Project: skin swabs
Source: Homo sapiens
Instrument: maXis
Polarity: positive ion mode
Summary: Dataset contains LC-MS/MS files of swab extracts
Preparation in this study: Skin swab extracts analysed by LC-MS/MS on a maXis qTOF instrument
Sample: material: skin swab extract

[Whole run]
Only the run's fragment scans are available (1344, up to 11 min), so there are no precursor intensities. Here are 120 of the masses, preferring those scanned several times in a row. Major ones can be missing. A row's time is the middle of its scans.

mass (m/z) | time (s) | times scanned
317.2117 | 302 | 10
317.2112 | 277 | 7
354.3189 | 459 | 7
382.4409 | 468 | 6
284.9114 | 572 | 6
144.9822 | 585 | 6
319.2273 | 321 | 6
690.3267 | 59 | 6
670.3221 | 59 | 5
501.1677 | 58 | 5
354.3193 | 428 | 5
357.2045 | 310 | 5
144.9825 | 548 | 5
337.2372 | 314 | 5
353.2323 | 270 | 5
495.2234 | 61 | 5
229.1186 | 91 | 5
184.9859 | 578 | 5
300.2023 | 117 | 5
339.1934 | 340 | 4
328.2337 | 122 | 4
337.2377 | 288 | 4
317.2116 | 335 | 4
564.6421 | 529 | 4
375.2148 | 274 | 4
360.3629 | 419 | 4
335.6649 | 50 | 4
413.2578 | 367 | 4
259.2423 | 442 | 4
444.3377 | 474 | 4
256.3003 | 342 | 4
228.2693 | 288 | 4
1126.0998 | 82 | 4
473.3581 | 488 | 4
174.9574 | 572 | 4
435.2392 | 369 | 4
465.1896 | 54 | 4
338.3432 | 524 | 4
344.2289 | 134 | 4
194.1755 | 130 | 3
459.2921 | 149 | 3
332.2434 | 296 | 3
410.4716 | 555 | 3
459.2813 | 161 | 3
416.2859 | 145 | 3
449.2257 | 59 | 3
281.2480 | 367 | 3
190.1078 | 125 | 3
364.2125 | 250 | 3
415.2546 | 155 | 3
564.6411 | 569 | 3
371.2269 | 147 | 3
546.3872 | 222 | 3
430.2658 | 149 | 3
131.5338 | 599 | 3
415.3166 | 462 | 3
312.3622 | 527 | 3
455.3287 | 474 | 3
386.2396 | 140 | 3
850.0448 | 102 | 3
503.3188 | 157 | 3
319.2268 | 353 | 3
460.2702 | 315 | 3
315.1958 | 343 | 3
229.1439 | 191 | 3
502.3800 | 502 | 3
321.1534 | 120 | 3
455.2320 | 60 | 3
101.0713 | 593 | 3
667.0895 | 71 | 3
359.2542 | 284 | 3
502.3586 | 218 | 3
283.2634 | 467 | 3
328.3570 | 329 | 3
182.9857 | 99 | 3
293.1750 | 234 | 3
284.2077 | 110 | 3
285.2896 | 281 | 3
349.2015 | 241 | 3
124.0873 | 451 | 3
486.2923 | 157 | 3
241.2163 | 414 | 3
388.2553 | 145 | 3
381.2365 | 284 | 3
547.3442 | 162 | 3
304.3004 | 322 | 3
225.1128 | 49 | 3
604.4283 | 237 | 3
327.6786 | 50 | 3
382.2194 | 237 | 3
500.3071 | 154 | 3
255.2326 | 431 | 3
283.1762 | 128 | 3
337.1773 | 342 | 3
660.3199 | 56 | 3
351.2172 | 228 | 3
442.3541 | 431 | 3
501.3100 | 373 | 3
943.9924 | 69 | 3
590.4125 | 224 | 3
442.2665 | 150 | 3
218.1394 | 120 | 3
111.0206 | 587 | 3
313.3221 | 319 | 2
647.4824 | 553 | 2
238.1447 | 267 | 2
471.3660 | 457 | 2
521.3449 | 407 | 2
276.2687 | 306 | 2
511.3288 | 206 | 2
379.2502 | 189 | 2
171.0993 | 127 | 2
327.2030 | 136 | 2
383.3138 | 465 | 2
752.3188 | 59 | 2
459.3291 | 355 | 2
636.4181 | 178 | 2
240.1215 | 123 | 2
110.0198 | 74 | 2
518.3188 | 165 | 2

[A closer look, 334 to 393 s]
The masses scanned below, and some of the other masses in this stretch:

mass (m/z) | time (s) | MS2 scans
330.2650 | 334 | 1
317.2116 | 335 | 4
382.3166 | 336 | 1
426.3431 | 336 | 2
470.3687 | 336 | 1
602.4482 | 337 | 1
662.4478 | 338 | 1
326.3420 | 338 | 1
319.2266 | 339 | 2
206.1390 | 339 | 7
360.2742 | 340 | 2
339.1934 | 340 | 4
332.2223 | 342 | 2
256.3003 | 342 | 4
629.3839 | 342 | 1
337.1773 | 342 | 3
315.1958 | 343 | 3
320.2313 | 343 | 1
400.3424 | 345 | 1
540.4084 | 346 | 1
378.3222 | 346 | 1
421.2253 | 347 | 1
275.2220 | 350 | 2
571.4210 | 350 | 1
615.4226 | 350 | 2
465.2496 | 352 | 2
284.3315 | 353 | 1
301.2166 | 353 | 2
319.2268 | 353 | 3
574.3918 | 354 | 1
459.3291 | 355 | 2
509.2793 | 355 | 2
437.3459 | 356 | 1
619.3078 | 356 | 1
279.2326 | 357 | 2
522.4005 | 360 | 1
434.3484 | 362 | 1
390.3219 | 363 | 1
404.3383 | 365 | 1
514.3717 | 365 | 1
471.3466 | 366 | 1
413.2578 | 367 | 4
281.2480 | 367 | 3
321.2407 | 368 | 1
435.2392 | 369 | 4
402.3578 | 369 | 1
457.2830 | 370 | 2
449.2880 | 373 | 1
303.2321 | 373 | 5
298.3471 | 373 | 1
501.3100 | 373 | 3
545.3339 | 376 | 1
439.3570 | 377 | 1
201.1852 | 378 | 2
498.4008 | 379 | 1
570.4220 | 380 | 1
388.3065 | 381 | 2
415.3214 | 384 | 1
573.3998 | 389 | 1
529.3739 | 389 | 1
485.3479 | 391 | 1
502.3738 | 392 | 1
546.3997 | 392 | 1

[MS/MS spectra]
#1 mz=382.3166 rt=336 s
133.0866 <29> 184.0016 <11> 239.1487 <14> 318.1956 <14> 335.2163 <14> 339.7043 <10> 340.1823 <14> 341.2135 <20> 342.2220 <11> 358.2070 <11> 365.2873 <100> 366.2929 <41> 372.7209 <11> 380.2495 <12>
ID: Composition C19H44NO6+; not identified further. This scan alone may not settle the call.

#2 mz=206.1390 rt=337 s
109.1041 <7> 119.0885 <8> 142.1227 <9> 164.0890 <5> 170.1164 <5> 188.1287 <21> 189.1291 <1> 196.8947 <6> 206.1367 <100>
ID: Likely formula C9H19NO4 ([M+H]+, ion C9H20NO4+). (p = 0.95).
Ranked candidates for C9H19NO4 [M+H]+:
  Dexpanthenol, CC(C)(CO)C(O)C(=O)NCCCO (0.13)
  none of these (0.87)
Assigned peaks:
  142.1227 C8H16NO+
  170.1164 C9H16NO2+
  188.1287 C9H18NO3+
  206.1367 precursor

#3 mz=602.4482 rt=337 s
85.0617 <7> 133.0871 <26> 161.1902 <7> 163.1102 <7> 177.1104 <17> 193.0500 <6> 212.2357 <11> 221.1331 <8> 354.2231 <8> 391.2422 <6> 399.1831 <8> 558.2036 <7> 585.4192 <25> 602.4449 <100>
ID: Precursor loses NH3 to 585.4192. Ranked ion formulas (unconfirmed): C35H60N3O5+, score 0.20.

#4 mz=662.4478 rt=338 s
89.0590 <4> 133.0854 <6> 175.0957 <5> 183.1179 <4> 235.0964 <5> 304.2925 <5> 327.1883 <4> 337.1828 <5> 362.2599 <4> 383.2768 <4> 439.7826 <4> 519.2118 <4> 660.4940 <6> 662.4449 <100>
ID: Low-mass fragments fit 89.0590 C4H9O2+. Commonly read as 89.0590 (polyethylene glycol unit), though other structures fit.

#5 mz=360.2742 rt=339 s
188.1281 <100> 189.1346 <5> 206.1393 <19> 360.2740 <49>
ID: Likely formula C19H37NO5 ([M+H]+, ion C19H38NO5+). (p = 0.97). Likely class: Fatty Acyls.
Ranked candidates for C19H37NO5 [M+H]+:
  CCCCCCCCCC(=O)OCCCNC(=O)C(O)C(C)(C)CO (in silico) (0.18)
  none of these (0.82)
Assigned peaks:
  188.1281 C9H18NO3+
  206.1393 C9H20NO4+
  360.2740 precursor

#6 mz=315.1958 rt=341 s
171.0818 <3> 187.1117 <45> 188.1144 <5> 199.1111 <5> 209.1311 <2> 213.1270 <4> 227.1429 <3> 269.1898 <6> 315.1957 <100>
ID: C20H26O3, seen as [M+H]+. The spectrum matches 1,4a-dimethyl-9-oxo-7-propan-2-yl-3,4,10,10a-tetrahydro-2H-phenanthrene-1-carboxylic acid, c1cc(C(C)C)cc2c1C1(C)CCCC(C)(C(=O)O)C1CC2=O (MSI level 2).
Assigned peaks:
  171.0818 C12H11O+
  187.1117 C13H15O+
  199.1111 C14H15O+
  209.1311 C16H17+
  213.1270 C15H17O+
  227.1429 C16H19O+
  269.1898 C19H25O+
  315.1957 precursor

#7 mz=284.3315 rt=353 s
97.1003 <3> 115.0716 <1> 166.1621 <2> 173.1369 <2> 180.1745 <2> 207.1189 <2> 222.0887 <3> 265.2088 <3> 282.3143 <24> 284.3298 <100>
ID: Ion formula probably C19H42N+.

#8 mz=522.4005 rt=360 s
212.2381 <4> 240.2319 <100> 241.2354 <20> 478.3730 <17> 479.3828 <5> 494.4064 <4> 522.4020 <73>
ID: Ranked ion formulas (unconfirmed): C27H56NO8+, score 0.30.

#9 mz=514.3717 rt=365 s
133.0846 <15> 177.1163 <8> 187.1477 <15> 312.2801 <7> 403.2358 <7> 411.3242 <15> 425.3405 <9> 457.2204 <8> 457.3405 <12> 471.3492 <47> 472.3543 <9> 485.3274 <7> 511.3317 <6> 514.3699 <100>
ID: Unknown.

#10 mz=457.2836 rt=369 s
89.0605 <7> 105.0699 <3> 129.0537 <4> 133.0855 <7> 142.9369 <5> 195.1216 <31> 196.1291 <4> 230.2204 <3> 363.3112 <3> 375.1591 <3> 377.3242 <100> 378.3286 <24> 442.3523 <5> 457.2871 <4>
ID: Tentatively CCCCCCCCCCCCCOCCOCCOCCOCCOS(=O)(=O)O or a related isomer (C21H44O8S, [M+H]+). (p = 0.60).
Assigned peaks:
  89.0605 C4H9O2+
  133.0855 C6H13O3+
  377.3242 C21H45O5+
  457.2871 precursor

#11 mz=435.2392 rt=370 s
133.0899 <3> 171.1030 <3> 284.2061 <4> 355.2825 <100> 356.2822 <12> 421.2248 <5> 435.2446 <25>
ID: Likely formula C19H40O7S ([M+Na]+, ion C19H40NaO7S+). (p = 0.94).
Ranked candidates for C19H40O7S [M+Na]+:
  2-[2-(2-tridecoxyethoxy)ethoxy]ethyl hydrogen sulfate, CCCCCCCCCCCCCOCCOCCOCCOS(=O)(=O)O (0.46)
  none of these (0.54)
Assigned peaks:
  355.2825 C19H40NaO4+
  421.2248 C18H38NaO7S+

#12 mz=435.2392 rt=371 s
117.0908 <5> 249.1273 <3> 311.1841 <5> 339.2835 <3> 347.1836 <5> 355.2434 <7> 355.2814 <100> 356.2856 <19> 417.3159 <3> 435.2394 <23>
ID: Likely 2-[2-(2-tridecoxyethoxy)ethoxy]ethyl hydrogen sulfate, CCCCCCCCCCCCCOCCOCCOCCOS(=O)(=O)O or a close isomer (C19H40O7S, [M+Na]+). (p = 0.75).
Assigned peaks:
  117.0908 C6H13O2+
  347.1836 C15H32NaO5S+
  355.2434 C18H36NaO5+
  355.2814 C19H40NaO4+
  435.2394 precursor

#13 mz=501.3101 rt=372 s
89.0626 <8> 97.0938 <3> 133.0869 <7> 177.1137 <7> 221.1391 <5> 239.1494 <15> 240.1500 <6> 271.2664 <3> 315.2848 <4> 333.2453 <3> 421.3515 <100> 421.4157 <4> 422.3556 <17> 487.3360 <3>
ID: Tentatively CCCCCCCCCCCCCOCCOCCOCCOCCOCCOS(=O)(=O)O or a related isomer (C23H48O9S, [M+H]+). (p = 0.60).
Assigned peaks:
  133.0869 C6H13O3+
  177.1137 C8H17O4+
  221.1391 C10H21O5+
  239.1494 C10H23O6+
  421.3515 C23H49O6+

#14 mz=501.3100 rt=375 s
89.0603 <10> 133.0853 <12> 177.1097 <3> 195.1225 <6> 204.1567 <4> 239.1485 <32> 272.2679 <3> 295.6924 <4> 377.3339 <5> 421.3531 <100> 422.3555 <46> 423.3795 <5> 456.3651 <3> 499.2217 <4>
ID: Tentatively CCCCCCCCCCCCCOCCOCCOCCOCCOCCOS(=O)(=O)O or a related isomer (C23H48O9S, [M+H]+). (p = 0.61). Likely class: Organic sulfuric acids and derivatives.
Assigned peaks:
  89.0603 C4H9O2+
  133.0853 C6H13O3+
  195.1225 C8H19O5+
  421.3531 C23H49O6+

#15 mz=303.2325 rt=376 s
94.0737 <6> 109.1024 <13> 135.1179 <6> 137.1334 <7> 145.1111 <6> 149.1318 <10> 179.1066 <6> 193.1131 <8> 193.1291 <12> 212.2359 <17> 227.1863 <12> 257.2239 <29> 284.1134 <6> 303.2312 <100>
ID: Composition C20H31O2+; not identified further.

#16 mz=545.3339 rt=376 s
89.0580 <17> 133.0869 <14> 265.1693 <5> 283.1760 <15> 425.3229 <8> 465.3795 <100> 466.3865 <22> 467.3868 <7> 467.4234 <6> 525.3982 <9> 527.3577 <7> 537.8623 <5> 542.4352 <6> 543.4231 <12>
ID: Tentatively CCCCCCCCCCCCCOCCOCCOCCOCCOCCOCCOS(=O)(=O)O or a related isomer (C25H52O10S, [M+H]+). This scan alone may not settle the call. (p = 0.57).
Assigned peaks:
  89.0580 C4H9O2+
  133.0869 C6H13O3+
  283.1760 C12H27O7+
  465.3795 C25H53O7+

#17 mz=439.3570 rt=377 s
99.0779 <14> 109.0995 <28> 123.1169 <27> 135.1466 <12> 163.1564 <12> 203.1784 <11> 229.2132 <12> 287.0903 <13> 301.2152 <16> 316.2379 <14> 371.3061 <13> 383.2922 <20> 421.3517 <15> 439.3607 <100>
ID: Ion formula probably C30H47O2+.

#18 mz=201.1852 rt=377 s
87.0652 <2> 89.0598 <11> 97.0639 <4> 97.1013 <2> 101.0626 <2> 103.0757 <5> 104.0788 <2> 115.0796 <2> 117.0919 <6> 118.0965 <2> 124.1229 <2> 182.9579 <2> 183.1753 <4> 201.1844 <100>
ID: Likely formula C12H24O2 ([M+H]+, ion C12H25O2+). (p = 0.80).
Ranked candidates for C12H24O2 [M+H]+:
  Decyl acetate, CCCCCCCCCCOC(C)=O (0.17)
  Dodecanoic acid, CCCCCCCCCCCC(=O)O (0.12)
  Ethyl decanoate, CCCCCCCCCC(=O)OCC (0.12)
  Octyl butyrate, CCCCCCCCOC(=O)CCC (0.04)
  none of these (0.55)
Assigned peaks:
  97.0639 C6H9O+
  97.1013 C7H13+
  103.0757 C5H11O2+
  117.0919 C6H13O2+
  183.1753 C12H23O+
  201.1844 precursor

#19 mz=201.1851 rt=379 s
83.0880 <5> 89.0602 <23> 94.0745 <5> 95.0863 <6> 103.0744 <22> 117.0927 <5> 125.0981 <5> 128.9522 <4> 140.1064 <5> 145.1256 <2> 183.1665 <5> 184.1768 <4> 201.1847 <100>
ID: Tentatively Dodecanoic acid, CCCCCCCCCCCC(=O)O or a related isomer (C12H24O2, [M+H]+). (p = 0.51). Likely class: Fatty Acyls. This scan alone may not settle the call.
Assigned peaks:
  95.0863 C7H11+
  103.0744 C5H11O2+
  117.0927 C6H13O2+
  201.1847 precursor

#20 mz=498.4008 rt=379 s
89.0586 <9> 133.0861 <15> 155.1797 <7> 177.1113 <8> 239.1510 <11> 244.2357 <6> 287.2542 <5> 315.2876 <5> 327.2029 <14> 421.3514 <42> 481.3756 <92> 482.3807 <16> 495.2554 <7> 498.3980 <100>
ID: Precursor loses NH3 to 481.3756. Low-mass fragments fit 155.1797 C11H23+, 89.0586 C4H9O2+.

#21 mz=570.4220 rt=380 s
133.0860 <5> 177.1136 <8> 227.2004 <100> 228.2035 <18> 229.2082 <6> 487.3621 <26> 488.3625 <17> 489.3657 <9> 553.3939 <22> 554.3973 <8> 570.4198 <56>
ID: Likely formula C28H56O10 ([M+NH4]+, ion C28H60NO10+). (p = 0.97).
Ranked candidates for C28H56O10 [M+NH4]+:
  CCCCCCCCCCCC(=O)OCCOCCOCCOCCOCCOCCOCCOCCO (0.50)
  none of these (0.50)
Assigned peaks:
  133.0860 C6H13O3+
  177.1136 C8H17O4+
  227.2004 C14H27O2+
  487.3621 C27H51O7+
  488.3625 C26H50NO7+
  553.3939 C28H57O10+
  570.4198 precursor

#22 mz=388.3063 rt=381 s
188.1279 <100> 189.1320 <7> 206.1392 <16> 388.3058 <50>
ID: Ranked ion formulas (unconfirmed): C21H42NO5+, score 0.69. Under C21H42NO5+: fragments: 206.1392 C9H20NO4+, 188.1279 C9H18NO3+.

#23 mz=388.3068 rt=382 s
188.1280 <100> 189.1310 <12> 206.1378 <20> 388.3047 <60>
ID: Ranked ion formulas (unconfirmed): C21H42NO5+, score 0.65. Under C21H42NO5+: fragments: 206.1378 C9H20NO4+, 188.1280 C9H18NO3+.

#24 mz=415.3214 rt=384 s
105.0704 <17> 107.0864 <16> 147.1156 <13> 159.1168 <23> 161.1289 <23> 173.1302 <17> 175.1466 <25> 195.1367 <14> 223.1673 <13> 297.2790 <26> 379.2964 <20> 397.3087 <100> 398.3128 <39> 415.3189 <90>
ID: Composition C27H43O3+; not identified further. (p = 0.99).
Assigned peaks:
  105.0704 C8H9+
  107.0864 C8H11+
  147.1156 C11H15+
  159.1168 C12H15+
  175.1466 C13H19+
  195.1367 C12H19O2+
  223.1673 C14H23O2+
  297.2790 C19H37O2+
  379.2964 C27H39O+
  397.3087 C27H41O2+
  415.3189 precursor

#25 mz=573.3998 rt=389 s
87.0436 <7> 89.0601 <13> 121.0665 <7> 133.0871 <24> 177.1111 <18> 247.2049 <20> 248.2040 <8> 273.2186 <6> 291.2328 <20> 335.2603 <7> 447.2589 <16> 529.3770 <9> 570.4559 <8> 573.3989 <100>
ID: Likely formula C31H56O9 ([M+H]+, ion C31H57O9+). (p = 0.79).
Ranked candidates for C31H56O9 [M+H]+:
  CCCCCCC(C)(C)c1ccc(OCCOCCOCCOCCOCCOCCOCCOCCO)cc1 (0.18)
  CCCCCCCCCc1ccc(OCCOCCOCCOCCOCCOCCOCCOCCO)cc1 (0.15)
  none of these (0.67)
Assigned peaks:
  87.0436 C4H7O2+
  121.0665 C8H9O+
  247.2049 C17H27O+
  273.2186 C19H29O+
  291.2328 C19H31O2+
  335.2603 C21H35O3+
  447.2589 C22H39O9+
  529.3770 C29H53O8+
  573.3989 precursor

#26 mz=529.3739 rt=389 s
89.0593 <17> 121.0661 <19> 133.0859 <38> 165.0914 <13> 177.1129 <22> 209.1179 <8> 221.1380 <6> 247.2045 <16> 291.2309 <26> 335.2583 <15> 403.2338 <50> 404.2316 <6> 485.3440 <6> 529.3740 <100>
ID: Likely formula C29H52O8 ([M+H]+, ion C29H53O8+). (p = 0.92).
Ranked candidates for C29H52O8 [M+H]+:
  CCCCCCC(C)(C)c1ccc(OCCOCCOCCOCCOCCOCCOCCO)cc1 (0.09)
  CCCCCCCCCc1ccc(OCCOCCOCCOCCOCCOCCOCCO)cc1 (0.08)
  none of these (0.83)
Assigned peaks:
  121.0661 C8H9O+
  165.0914 C10H13O2+
  209.1179 C12H17O3+
  247.2045 C17H27O+
  291.2309 C19H31O2+
  335.2583 C21H35O3+
  403.2338 C20H35O8+
  485.3440 C27H49O7+
  529.3740 precursor

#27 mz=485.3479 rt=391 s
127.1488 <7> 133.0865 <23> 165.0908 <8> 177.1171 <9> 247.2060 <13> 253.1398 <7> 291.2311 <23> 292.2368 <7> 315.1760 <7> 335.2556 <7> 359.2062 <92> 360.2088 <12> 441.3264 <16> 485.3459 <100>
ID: Likely formula C27H48O7 ([M+H]+, ion C27H49O7+). (p = 0.90).
Ranked candidates for C27H48O7 [M+H]+:
  CCCCCCC(C)(C)c1ccc(OCCOCCOCCOCCOCCOCCO)cc1 (0.26)
  CCCCCCCCCc1ccc(OCCOCCOCCOCCOCCOCCO)cc1 (0.05)
  none of these (0.69)
Assigned peaks:
  127.1488 C9H19+
  165.0908 C10H13O2+
  247.2060 C17H27O+
  291.2311 C19H31O2+
  315.1760 C16H27O6+
  335.2556 C21H35O3+
  359.2062 C18H31O7+
  485.3459 precursor

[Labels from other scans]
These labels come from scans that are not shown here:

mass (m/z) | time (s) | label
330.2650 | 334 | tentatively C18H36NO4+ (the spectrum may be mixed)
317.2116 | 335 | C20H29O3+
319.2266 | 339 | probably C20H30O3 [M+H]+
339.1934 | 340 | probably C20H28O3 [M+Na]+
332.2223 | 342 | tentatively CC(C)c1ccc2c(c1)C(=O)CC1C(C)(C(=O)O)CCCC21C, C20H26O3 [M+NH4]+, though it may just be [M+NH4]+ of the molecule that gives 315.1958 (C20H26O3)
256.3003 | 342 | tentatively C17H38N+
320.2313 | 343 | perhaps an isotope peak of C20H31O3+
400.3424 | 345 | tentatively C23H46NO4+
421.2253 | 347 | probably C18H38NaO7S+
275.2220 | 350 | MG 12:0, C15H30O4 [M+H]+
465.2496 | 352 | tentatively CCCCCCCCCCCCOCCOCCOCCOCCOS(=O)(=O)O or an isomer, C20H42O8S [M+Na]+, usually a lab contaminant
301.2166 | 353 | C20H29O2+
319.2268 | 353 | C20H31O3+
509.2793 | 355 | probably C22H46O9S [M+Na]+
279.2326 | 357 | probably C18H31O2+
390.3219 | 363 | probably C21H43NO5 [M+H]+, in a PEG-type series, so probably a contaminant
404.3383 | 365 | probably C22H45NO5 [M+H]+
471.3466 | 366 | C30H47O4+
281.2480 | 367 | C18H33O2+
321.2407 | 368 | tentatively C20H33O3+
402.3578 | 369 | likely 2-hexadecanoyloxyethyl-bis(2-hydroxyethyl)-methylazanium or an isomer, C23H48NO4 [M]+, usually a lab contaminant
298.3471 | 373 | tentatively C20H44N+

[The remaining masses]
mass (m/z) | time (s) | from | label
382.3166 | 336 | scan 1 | probably C19H44NO6+
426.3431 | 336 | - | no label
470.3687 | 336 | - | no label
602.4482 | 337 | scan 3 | no label
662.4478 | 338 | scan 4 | no label
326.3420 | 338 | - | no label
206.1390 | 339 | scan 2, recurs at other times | probably C9H19NO4 [M+H]+ (perhaps background, or a peak's tail)
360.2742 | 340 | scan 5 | probably C19H37NO5 [M+H]+
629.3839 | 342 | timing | probably [2M+H]+ of the molecule that gives 315.1958 (C20H26O3)
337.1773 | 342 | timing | probably [M+Na]+ of the molecule that gives 315.1958 (C20H26O3)
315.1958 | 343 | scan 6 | putatively 1,4a-dimethyl-9-oxo-7-propan-2-yl-3,4,10,10a-tetrahydro-2H-phenanthrene-1-carboxylic acid, C20H26O3 [M+H]+
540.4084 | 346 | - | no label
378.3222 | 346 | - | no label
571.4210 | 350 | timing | probably [2M+Na]+ of the molecule that gives 275.2220 (MG 12:0)
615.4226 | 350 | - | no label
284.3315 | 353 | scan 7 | tentatively C19H42N+
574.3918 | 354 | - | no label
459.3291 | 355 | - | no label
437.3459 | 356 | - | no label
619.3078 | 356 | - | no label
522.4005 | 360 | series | probably a PEG-type polymer or detergent, one of a series 44.026 Da apart in neutral mass
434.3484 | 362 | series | probably a PEG-type polymer or detergent, one of a series 44.026 Da apart in neutral mass
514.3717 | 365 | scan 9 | no label
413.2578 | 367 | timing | probably [M+H]+ of the molecule that gives 435.2392 (C19H40O7S), usually a lab contaminant
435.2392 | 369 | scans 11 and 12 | likely 2-[2-(2-tridecoxyethoxy)ethoxy]ethyl hydrogen sulfate or an isomer, C19H40O7S [M+Na]+, usually a lab contaminant
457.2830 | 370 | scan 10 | tentatively CCCCCCCCCCCCCOCCOCCOCCOCCOS(=O)(=O)O or an isomer, C21H44O8S [M+H]+, usually a lab contaminant
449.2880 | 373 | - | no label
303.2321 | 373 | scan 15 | probably C20H31O2+
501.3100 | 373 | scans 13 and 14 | tentatively CCCCCCCCCCCCCOCCOCCOCCOCCOCCOS(=O)(=O)O or an isomer, C23H48O9S [M+H]+, usually a lab contaminant
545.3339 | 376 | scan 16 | tentatively CCCCCCCCCCCCCOCCOCCOCCOCCOCCOCCOS(=O)(=O)O or an isomer, C25H52O10S [M+H]+, usually a lab contaminant
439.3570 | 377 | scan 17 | tentatively C30H47O2+
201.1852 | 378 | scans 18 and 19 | tentatively Dodecanoic acid or an isomer, C12H24O2 [M+H]+
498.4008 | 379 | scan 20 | no label
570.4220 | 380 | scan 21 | probably C28H56O10 [M+NH4]+
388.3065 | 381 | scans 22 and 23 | no label
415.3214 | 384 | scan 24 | C27H43O3+
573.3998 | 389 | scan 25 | probably C31H56O9 [M+H]+
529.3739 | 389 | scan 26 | probably C29H52O8 [M+H]+
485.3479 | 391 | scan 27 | probably C27H48O7 [M+H]+
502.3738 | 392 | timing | probably [M+NH4]+ of the molecule that gives 485.3479 (C27H48O7)
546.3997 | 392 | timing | probably [M+NH4]+ of the molecule that gives 529.3739 (C29H52O8)

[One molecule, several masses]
- At 343 s, 3 masses probably come from one molecule, putatively 1,4a-dimethyl-9-oxo-7-propan-2-yl-3,4,10,10a-tetrahydro-2H-phenanthrene-1-carboxylic acid (C20H26O3): 315.1958 [M+H]+, 337.1773 [M+Na]+ and 629.3839 [2M+H]+.
- At 350 s, 2 masses probably come from one molecule, MG 12:0 (C15H30O4): 275.2220 [M+H]+ and 571.4210 [2M+Na]+.
- At 369 s, 2 masses probably come from one molecule, likely 2-[2-(2-tridecoxyethoxy)ethoxy]ethyl hydrogen sulfate or an isomer (C19H40O7S), usually a lab contaminant: 435.2392 [M+Na]+ and 413.2578 [M+H]+.
- At 389 s, 2 masses probably come from one molecule, C29H52O8: 529.3739 [M+H]+ and 546.3997 [M+NH4]+.
- At 391 s, 2 masses probably come from one molecule, C27H48O7: 485.3479 [M+H]+ and 502.3738 [M+NH4]+.